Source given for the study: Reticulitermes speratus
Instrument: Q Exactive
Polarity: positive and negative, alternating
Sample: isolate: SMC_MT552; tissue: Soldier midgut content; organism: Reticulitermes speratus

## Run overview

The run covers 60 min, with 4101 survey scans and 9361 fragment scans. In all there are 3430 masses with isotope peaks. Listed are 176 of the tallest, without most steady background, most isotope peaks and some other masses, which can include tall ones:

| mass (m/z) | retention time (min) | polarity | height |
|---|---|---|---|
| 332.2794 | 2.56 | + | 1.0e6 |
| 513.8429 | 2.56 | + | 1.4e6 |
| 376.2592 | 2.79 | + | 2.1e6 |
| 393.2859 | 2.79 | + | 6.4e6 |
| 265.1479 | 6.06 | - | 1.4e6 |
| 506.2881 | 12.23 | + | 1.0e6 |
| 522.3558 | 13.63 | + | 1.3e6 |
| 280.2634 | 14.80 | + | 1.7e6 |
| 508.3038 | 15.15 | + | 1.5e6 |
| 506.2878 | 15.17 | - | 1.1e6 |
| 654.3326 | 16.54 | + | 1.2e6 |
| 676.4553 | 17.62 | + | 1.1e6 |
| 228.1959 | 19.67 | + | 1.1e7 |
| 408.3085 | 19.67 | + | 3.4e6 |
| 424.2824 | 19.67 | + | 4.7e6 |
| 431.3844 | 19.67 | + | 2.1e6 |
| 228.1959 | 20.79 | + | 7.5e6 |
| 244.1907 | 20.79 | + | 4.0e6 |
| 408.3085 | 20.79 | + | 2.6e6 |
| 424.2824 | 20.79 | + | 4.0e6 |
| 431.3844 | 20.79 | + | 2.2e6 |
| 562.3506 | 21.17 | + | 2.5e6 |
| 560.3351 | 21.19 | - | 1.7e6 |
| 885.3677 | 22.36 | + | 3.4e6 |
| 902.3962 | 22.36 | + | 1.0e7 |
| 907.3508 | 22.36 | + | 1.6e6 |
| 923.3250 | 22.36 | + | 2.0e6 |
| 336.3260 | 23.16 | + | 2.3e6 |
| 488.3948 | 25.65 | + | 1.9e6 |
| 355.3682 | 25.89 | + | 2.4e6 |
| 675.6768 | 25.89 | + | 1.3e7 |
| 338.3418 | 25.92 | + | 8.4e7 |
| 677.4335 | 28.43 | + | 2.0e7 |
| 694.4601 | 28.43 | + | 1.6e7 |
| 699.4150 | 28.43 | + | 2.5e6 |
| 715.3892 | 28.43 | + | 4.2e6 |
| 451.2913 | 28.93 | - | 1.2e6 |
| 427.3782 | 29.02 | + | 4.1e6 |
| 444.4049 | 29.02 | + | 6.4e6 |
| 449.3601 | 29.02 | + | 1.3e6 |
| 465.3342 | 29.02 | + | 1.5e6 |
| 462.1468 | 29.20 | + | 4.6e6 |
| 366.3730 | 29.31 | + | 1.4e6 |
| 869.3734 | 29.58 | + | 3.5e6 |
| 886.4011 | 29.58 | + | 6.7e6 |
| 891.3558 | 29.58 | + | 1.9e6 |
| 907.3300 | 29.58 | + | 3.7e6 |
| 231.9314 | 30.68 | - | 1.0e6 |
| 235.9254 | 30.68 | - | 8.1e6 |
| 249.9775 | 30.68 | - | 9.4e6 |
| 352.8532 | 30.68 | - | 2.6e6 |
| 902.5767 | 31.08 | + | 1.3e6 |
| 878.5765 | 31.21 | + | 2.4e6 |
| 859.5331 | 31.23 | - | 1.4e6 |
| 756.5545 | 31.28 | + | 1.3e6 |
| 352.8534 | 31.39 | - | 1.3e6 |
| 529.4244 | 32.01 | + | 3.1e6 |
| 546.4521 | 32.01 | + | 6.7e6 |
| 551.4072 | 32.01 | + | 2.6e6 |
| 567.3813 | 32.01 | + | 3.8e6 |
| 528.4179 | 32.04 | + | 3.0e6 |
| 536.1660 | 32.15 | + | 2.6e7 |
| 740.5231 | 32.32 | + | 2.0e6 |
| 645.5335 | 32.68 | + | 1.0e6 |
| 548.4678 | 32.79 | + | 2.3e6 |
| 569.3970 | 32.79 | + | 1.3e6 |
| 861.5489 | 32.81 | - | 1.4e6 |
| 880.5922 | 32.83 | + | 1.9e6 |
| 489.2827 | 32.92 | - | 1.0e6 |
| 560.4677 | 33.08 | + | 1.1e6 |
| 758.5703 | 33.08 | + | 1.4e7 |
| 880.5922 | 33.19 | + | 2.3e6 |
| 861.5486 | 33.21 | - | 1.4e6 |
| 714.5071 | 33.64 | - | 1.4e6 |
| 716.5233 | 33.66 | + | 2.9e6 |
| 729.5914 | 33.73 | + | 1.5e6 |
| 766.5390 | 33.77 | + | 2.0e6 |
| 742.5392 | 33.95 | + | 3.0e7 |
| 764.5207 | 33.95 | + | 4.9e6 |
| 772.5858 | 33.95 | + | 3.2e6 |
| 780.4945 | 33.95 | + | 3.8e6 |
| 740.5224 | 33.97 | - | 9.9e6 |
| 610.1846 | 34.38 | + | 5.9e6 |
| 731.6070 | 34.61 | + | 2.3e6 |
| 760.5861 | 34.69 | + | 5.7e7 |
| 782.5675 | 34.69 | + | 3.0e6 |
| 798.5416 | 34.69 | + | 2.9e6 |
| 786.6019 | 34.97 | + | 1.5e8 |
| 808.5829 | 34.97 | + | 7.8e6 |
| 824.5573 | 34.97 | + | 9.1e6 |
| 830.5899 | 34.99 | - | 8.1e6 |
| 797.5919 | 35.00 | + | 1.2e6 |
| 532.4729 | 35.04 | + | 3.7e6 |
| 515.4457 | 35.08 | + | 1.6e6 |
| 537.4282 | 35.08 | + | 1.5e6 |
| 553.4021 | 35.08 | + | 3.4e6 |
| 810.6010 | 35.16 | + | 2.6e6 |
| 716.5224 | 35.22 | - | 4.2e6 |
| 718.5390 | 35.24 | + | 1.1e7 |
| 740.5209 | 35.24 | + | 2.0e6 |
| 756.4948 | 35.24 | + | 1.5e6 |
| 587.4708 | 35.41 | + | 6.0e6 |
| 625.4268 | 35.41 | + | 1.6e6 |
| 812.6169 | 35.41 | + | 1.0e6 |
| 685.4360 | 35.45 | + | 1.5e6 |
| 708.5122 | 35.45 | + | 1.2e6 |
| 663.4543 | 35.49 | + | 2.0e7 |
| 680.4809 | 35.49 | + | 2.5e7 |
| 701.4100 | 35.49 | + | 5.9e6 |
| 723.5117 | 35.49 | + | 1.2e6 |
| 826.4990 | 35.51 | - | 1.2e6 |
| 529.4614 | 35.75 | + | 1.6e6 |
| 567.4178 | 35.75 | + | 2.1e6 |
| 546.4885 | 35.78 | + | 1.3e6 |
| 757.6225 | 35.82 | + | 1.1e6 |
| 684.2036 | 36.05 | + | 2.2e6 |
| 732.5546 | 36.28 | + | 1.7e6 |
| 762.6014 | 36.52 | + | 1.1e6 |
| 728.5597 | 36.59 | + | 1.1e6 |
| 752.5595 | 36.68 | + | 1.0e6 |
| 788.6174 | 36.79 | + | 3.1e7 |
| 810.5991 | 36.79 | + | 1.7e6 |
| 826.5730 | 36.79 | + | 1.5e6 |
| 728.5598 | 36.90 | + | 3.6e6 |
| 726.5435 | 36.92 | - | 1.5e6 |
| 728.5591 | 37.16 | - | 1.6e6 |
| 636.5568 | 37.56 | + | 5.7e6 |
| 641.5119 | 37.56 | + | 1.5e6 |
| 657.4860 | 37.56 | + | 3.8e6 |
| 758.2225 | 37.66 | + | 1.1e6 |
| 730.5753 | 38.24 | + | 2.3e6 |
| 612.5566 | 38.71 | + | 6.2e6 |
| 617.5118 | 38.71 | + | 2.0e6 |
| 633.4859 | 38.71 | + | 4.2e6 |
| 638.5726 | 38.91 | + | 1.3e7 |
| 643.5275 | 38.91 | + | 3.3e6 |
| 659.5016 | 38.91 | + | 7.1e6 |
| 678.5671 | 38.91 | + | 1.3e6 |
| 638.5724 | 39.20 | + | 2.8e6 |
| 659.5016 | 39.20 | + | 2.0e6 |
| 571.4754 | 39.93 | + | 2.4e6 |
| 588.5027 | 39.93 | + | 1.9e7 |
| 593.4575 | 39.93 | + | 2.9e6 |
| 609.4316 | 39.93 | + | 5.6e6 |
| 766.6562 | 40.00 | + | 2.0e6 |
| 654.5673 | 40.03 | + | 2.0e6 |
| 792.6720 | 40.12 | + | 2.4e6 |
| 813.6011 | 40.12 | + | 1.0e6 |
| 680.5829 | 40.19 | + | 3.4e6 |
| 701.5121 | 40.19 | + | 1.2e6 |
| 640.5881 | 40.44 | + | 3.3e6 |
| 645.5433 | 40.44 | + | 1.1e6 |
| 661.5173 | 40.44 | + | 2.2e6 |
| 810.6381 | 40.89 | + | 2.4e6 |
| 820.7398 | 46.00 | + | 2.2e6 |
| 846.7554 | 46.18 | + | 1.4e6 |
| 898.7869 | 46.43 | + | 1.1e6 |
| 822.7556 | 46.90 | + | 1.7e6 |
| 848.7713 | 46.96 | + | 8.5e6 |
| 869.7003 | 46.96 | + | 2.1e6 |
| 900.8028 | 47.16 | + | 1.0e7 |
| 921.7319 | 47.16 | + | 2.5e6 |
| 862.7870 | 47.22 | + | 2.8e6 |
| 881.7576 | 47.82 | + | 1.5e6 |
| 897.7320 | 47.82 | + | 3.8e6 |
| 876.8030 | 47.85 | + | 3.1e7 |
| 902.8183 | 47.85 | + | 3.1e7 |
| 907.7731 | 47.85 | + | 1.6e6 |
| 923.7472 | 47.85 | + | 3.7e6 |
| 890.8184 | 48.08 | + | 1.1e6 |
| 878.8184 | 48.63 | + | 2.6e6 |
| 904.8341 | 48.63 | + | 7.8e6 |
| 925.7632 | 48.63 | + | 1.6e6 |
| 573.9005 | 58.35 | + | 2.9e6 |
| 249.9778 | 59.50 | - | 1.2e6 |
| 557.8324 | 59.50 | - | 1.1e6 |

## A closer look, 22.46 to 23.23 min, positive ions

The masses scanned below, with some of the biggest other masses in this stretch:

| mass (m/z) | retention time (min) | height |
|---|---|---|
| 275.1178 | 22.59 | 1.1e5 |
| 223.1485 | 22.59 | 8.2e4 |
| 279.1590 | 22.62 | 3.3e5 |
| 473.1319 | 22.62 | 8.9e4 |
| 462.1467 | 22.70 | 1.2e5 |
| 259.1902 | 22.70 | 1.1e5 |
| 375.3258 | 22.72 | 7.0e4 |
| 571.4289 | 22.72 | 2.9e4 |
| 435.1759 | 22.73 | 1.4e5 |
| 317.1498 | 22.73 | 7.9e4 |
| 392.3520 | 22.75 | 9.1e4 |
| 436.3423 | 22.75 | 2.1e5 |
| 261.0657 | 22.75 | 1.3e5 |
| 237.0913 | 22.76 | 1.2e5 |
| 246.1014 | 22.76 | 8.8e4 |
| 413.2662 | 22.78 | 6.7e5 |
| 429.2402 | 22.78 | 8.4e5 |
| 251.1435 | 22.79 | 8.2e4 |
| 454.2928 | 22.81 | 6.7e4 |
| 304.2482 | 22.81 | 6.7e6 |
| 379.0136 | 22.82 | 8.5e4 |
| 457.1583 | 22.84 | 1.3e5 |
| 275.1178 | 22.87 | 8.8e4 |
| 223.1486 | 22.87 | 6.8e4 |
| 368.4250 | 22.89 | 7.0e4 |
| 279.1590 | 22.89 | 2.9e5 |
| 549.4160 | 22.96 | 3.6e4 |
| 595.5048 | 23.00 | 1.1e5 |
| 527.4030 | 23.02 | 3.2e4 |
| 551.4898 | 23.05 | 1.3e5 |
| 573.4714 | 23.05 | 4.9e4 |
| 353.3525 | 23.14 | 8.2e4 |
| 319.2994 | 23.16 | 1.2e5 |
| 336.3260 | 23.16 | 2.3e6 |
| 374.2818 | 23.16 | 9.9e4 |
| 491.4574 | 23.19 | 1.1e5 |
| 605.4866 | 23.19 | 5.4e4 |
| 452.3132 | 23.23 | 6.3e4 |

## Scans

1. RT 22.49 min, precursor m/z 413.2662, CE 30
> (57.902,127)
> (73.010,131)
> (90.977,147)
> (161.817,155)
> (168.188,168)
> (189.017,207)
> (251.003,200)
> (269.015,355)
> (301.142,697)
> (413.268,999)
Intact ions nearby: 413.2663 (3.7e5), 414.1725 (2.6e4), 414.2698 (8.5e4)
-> [M+Na]+ of C24H38O4; a weak lead is Dioctyl Phthalate, CCCCCCCCOC(=O)c1ccccc1C(=O)OCCCCCCCC or something close to it.

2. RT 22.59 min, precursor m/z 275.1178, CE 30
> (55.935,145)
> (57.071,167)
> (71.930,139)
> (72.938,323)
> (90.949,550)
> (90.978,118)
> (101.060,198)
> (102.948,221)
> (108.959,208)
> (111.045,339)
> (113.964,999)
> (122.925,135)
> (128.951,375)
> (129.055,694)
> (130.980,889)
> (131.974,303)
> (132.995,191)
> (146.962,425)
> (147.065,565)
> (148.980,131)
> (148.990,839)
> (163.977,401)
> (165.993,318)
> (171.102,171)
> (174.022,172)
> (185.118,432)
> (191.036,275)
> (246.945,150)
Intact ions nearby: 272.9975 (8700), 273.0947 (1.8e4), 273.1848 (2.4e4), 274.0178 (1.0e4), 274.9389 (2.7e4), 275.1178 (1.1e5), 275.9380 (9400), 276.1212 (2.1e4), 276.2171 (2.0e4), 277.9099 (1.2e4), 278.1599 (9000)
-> Reads as iron adduct ion (FeC11H25NO3+).

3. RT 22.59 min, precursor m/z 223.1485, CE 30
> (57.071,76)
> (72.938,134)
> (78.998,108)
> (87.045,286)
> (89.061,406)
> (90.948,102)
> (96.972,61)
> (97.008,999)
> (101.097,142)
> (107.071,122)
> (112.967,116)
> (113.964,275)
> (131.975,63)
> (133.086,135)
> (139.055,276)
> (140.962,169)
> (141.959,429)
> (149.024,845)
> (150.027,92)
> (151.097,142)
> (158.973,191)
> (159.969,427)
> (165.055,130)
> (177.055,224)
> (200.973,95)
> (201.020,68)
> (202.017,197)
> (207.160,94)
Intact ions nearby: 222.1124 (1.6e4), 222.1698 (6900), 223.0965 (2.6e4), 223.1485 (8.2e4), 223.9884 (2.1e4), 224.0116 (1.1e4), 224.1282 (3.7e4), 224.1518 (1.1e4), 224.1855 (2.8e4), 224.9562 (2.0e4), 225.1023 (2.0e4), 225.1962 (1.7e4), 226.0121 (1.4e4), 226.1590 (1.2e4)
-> No confident match or formula.

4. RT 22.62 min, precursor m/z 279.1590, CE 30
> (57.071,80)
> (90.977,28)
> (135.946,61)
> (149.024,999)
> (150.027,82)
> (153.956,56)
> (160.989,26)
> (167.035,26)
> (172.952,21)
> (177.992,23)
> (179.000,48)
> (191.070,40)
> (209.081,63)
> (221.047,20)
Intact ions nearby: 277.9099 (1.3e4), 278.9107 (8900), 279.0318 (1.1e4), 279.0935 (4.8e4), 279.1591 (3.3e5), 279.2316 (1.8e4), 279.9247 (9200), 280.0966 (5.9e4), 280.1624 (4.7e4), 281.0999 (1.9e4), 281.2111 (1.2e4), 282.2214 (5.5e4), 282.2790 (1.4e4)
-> C16H23O4+; most likely C16H22O4 as [M+H]+. No structure assigned. Likely class: Benzene and substituted derivatives. This scan alone may not settle the call.
Peak formulas, by exact mass: 57.071: C4H9+; 149.024: C8H5O3+; 191.070: C11H11O3+ (loss of C5H12O); 209.081: C11H13O4+ (loss of C5H10)

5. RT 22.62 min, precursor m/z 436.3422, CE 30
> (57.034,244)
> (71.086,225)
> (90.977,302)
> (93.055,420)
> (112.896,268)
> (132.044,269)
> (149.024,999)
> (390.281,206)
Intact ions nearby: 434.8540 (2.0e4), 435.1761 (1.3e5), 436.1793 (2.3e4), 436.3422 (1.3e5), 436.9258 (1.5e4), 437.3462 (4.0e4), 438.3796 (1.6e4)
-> Tentative composition C26H46NO4+. Likely class: Benzene and substituted derivatives.
Peak formulas, by exact mass: 57.034: C3H5O+; 71.086: C5H11+; 93.055: C3H9O3+; 149.024: C8H5O3+

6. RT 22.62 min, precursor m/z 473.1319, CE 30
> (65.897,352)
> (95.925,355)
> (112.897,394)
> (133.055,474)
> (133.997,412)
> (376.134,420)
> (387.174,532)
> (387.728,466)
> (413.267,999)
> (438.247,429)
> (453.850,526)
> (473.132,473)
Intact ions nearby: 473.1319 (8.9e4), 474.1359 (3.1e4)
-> The ion is C21H26KN2O8+. Another ion of the same compound would help confirm this. Some main peaks are unassigned, so the spectrum may be mixed.

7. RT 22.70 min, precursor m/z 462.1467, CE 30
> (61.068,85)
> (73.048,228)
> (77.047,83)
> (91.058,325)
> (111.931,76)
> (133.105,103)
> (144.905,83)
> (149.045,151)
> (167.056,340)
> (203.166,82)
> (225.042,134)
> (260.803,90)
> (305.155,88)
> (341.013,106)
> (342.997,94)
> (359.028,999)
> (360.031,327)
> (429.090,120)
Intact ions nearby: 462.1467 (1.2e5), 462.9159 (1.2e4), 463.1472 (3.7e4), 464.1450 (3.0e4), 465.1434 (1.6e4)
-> Likely siloxane background ion.

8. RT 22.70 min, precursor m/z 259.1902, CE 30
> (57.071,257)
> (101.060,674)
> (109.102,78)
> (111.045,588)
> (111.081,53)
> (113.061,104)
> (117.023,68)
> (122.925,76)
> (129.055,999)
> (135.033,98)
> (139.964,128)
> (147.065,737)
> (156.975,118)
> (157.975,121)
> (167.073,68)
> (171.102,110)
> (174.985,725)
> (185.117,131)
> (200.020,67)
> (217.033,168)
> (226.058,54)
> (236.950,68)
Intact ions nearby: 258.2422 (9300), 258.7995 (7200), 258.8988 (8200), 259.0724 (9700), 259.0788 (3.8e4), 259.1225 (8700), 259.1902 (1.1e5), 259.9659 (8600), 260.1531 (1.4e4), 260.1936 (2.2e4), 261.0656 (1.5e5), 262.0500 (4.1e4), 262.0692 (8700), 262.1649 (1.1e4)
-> Tentatively dibutyladipate, CCCCOC(=O)CCCCC(=O)OCCCC (C14H26O4, [M+H]+). Likely class: Fatty Acyls.
Peak formulas, by exact mass: 57.071: C4H9+; 101.060: C5H9O2+; 109.102: C8H13+; 111.045: C6H7O2+; 111.081: C7H11O+; 113.061: C6H9O2+; 129.055: C6H9O3+; 147.065: C6H11O4+; 171.102: C9H15O3+ (loss of C5H12O); 185.117: C10H17O3+ (loss of C4H10O)
Candidates for C14H26O4 [M+H]+, with the chance of each: dibutyladipate, CCCCOC(=O)CCCCC(=O)OCCCC 55%; Diisobutyl adipate, CC(C)COC(=O)CCCCC(=O)OCC(C)C 19%; other 26%

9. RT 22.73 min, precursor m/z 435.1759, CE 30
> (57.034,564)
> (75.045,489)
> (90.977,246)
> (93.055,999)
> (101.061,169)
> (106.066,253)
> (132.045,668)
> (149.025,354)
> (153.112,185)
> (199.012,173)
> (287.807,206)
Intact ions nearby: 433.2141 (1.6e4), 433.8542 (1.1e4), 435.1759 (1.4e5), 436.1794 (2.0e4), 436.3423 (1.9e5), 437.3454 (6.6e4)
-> Tentative composition C21H27N2O8+.
Peak formulas, by exact mass: 57.034: C3H5O+; 75.045: C3H7O2+; 93.055: C3H9O3+; 106.066: C7H8N+; 132.045: C8H6NO+; 149.025: C8H5O3+; 199.012: C7H5NO6+•
Candidates for C21H26N2O8 [M+H]+, with the chance of each: O=C(Nc1ccc(Cc2ccc(NC(=O)OCC(O)CO)cc2)cc1)OCC(O)CO (in silico) 18%; other 82%

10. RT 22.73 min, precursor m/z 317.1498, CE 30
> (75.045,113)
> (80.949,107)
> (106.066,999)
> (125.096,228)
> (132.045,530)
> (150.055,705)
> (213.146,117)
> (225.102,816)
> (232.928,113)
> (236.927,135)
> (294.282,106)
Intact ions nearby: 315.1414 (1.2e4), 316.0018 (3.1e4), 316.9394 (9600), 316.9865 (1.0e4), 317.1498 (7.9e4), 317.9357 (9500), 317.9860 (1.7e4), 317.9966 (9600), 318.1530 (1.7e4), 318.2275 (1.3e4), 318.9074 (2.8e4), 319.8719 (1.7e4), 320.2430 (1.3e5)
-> C17H21N2O4+; most likely C17H20N2O4 as [M+H]+. No structure assigned.
Peak formulas, by exact mass: 75.045: C3H7O2+; 106.066: C7H8N+; 125.096: C8H13O+; 132.045: C8H6NO+; 150.055: C8H8NO2+; 225.102: C14H13N2O+ (loss of C3H8O3)
Candidates for C17H20N2O4 [M+H]+, with the chance of each: Nc1ccc(Cc2ccc(NC(=O)OCC(O)CO)cc2)cc1 (in silico) 18%; other 82%

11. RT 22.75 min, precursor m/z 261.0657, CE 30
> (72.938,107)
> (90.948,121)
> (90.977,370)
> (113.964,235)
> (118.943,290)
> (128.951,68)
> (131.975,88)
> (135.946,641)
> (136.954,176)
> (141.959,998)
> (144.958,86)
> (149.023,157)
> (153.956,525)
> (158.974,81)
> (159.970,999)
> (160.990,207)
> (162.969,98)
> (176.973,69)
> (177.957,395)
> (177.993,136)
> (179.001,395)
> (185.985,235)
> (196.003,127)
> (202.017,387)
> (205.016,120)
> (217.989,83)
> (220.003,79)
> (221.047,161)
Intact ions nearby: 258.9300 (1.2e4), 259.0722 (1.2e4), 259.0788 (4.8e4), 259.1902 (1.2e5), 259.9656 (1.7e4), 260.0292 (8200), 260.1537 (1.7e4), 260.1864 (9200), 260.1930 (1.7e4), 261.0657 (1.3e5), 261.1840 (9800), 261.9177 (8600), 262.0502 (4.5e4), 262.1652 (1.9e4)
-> Reads as iron adduct ion (FeC9H19NO4+).

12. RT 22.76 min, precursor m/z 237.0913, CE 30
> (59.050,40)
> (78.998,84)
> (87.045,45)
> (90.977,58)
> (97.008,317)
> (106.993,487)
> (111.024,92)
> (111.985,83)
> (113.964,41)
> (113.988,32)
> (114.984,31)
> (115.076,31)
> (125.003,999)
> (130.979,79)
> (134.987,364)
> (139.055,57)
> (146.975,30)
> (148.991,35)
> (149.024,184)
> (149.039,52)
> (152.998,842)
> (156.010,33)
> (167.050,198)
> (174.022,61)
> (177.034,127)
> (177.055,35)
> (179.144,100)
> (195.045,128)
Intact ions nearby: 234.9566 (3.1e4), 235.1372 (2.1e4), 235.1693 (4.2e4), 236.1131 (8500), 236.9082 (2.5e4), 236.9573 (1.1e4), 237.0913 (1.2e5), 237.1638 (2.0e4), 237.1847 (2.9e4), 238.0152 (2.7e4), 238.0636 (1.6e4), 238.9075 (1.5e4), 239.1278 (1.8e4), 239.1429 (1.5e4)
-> Neutral losses: C3H6 to 195.045.

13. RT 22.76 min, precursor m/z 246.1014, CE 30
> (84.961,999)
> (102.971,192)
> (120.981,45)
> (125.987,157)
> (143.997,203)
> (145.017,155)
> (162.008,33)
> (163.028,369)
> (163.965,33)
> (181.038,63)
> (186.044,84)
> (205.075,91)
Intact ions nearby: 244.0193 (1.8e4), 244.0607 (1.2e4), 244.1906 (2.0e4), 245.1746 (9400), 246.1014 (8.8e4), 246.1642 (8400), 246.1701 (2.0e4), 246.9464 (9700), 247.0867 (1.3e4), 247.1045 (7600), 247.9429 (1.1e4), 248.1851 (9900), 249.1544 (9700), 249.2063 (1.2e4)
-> Reads as calcium adduct ion (CaC9H20NO4+).

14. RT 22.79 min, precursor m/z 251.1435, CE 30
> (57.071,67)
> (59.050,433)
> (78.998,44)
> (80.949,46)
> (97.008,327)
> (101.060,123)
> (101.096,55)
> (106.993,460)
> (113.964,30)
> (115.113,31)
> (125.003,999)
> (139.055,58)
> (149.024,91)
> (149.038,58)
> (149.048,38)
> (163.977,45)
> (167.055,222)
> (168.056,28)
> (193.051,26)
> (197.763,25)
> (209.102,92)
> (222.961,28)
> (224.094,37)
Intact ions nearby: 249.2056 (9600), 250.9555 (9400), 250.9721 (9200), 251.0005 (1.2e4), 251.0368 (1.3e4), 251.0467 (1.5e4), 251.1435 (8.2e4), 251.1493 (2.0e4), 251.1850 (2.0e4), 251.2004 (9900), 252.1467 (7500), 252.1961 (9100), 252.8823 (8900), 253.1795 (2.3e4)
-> Not annotated. The spectrum may be mixed.

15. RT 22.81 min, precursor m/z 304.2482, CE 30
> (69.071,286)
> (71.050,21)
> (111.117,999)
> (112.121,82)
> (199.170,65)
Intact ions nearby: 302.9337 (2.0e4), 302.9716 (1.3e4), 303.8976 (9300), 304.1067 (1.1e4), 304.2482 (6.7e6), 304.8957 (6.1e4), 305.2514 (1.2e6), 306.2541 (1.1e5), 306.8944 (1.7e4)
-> Likely 2,2,4-Trimethyl-1,3-pentadienol diisobutyrate, CC(C)C(=O)OCC(C)(C)C(OC(=O)C(C)C)C(C)C (C16H30O4, [M+NH4]+). Likely class: Carboxylic acids and derivatives.
Peak formulas, by exact mass: 69.071: C5H9+; 111.117: C8H15+; 199.170: C12H23O2+
Candidates for C16H30O4 [M+NH4]+, with the chance of each: 2,2,4-Trimethyl-1,3-pentadienol diisobutyrate, CC(C)C(=O)OCC(C)(C)C(OC(=O)C(C)C)C(C)C 87%; (3-butanoyloxy-2,2,4-trimethylpentyl) butanoate, CCCC(=O)OCC(C)(C)C(OC(=O)CCC)C(C)C 4%; other 9%

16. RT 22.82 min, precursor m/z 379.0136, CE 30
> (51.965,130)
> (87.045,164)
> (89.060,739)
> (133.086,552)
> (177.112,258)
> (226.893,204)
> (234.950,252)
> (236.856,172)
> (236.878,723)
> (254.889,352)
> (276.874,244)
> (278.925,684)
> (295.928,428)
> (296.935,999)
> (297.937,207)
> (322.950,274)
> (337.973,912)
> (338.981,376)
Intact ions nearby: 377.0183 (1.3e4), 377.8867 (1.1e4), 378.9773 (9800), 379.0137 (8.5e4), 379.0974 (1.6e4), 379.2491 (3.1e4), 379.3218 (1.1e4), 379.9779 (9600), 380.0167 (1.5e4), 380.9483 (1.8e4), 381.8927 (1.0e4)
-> Likely inorganic or metal-containing ion.

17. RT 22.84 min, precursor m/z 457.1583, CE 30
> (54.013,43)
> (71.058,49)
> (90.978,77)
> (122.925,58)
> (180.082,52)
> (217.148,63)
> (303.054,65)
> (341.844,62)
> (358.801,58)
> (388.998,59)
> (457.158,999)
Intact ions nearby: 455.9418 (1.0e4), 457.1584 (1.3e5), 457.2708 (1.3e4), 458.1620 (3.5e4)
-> The ion is C21H26N2NaO8+. Another ion of the same compound would help confirm this.

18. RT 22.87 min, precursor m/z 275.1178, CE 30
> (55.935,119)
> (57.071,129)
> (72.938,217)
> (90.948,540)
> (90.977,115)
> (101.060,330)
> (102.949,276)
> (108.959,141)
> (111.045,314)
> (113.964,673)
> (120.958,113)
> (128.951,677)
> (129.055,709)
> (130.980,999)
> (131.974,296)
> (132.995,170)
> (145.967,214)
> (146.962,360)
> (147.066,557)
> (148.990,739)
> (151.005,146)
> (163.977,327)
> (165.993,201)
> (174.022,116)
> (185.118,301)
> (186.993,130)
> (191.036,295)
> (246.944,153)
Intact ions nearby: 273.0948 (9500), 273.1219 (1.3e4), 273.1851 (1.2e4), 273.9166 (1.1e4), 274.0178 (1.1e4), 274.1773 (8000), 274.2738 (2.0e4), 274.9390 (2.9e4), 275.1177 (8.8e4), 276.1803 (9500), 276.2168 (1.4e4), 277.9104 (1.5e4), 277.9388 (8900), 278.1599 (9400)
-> Reads as iron adduct ion (FeC11H25NO3+).

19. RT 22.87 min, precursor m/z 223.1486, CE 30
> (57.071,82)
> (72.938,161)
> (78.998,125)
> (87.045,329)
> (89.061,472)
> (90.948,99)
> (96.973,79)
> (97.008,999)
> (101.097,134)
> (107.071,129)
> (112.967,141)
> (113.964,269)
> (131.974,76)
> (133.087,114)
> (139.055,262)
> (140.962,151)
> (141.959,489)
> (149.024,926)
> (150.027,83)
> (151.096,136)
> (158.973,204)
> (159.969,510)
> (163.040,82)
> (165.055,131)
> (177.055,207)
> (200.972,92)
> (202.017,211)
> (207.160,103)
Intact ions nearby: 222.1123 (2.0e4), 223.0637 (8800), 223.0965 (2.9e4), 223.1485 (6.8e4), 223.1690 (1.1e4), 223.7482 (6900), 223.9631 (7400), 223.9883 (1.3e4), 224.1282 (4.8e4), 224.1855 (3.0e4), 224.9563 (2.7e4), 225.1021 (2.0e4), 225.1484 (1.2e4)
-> Unknown.

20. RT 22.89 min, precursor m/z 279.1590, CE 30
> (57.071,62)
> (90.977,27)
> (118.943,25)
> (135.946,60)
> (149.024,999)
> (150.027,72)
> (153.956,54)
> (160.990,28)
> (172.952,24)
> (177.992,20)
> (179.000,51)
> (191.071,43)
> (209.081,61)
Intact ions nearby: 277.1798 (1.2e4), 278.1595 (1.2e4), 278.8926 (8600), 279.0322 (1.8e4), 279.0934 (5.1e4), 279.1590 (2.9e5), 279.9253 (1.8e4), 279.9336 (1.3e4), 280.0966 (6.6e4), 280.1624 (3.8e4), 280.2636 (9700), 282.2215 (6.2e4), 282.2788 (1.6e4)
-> C16H23O4+; most likely C16H22O4 as [M+H]+. No structure assigned. Likely class: Benzene and substituted derivatives. This scan alone may not settle the call.
Peak formulas, by exact mass: 57.071: C4H9+; 149.024: C8H5O3+; 191.071: C11H11O3+ (loss of C5H12O); 209.081: C11H13O4+ (loss of C5H10)

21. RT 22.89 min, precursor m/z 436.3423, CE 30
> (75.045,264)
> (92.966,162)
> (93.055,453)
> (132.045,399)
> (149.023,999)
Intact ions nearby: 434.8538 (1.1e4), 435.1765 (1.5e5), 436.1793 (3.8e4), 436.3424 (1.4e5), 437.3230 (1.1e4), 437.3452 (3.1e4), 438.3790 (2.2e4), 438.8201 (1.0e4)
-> Tentative composition C26H46NO4+. Likely class: Benzene and substituted derivatives.
Peak formulas, by exact mass: 75.045: C3H7O2+; 93.055: C3H9O3+; 149.023: C8H5O3+

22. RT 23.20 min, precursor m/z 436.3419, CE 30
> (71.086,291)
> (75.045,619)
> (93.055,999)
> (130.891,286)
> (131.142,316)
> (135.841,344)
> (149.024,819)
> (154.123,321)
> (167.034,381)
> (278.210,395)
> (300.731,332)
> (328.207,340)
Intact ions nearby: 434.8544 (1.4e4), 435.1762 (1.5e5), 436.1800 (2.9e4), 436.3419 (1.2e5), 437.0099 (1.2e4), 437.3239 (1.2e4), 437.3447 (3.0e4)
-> The ion is C26H46NO4+. Likely class: Benzene and substituted derivatives.
Peak formulas, by exact mass: 71.086: C5H11+; 75.045: C3H7O2+; 93.055: C3H9O3+; 149.024: C8H5O3+; 154.123: C9H16NO+; 167.034: C8H7O4+

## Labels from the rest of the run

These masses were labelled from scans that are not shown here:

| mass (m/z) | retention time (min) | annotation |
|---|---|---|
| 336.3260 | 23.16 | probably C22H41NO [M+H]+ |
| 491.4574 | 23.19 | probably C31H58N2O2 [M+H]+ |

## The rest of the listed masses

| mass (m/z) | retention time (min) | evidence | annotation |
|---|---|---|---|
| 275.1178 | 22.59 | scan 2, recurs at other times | probably an iron adduct ion (perhaps background, or a peak's tail) |
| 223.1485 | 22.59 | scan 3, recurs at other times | unassigned (perhaps background, or a peak's tail) |
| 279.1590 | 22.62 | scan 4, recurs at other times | probably C16H22O4 [M+H]+ (perhaps background, or a peak's tail) |
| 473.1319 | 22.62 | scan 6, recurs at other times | probably C21H26KN2O8+ (the spectrum may be mixed) (perhaps background, or a peak's tail) |
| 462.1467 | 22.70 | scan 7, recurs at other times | probably a siloxane background ion (perhaps background, or a peak's tail) |
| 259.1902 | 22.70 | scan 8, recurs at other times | tentatively dibutyladipate, C14H26O4 [M+H]+, usually a lab contaminant (perhaps background, or a peak's tail) |
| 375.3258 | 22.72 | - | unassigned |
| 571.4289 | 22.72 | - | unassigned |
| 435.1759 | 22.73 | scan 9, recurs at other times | tentatively C21H27N2O8+ (perhaps background, or a peak's tail) |
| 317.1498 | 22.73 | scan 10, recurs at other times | probably C17H20N2O4 [M+H]+ (perhaps background, or a peak's tail) |
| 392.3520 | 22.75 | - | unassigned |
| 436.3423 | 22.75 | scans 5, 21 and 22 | tentatively C26H46NO4+ |
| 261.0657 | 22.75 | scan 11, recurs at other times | probably an iron adduct ion (perhaps background, or a peak's tail) |
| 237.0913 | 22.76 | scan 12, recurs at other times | unassigned (perhaps background, or a peak's tail) |
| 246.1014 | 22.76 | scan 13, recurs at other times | probably a calcium adduct ion (perhaps background, or a peak's tail) |
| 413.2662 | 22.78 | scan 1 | tentatively Dioctyl Phthalate or an isomer, C24H38O4 [M+Na]+, usually a lab contaminant |
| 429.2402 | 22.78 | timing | probably [M+K]+ of the molecule that gives 413.2662 (tentatively Dioctyl Phthalate or an isomer), usually a lab contaminant |
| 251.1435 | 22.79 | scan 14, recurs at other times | unassigned (perhaps background, or a peak's tail) |
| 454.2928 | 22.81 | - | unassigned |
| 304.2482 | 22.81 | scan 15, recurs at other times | likely 2,2,4-Trimethyl-1,3-pentadienol diisobutyrate, C16H30O4 [M+NH4]+, usually a lab contaminant (perhaps background, or a peak's tail) |
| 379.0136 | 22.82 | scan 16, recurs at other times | probably an inorganic or metal-containing ion (perhaps background, or a peak's tail) |
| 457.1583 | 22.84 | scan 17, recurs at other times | probably C21H26N2NaO8+ (perhaps background, or a peak's tail) |
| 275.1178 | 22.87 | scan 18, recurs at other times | probably an iron adduct ion (perhaps background, or a peak's tail) |
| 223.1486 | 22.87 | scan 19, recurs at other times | unassigned (perhaps background, or a peak's tail) |
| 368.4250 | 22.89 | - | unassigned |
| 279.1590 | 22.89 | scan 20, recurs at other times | probably C16H22O4 [M+H]+ (perhaps background, or a peak's tail) |
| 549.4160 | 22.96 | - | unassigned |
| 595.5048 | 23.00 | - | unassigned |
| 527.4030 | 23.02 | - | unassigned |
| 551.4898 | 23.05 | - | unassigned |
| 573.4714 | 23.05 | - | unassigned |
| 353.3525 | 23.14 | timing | probably [M+NH4]+ of the molecule that gives 336.3260 (C22H41NO) |
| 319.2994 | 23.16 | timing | probably [M+H-NH3]+ of the molecule that gives 336.3260 (C22H41NO) |
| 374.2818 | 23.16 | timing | probably [M+K]+ of the molecule that gives 336.3260 (C22H41NO) |
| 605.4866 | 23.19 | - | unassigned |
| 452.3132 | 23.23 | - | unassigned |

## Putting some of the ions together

- At 22.78 min, 2 masses probably come from one molecule, tentatively Dioctyl Phthalate or an isomer (C24H38O4), usually a lab contaminant: 413.2662 [M+Na]+ and 429.2402 [M+K]+.
- At 23.16 min, 4 masses probably come from one molecule, C22H41NO: 336.3260 [M+H]+, 353.3525 [M+NH4]+, 374.2818 [M+K]+ and 319.2994 [M+H-NH3]+.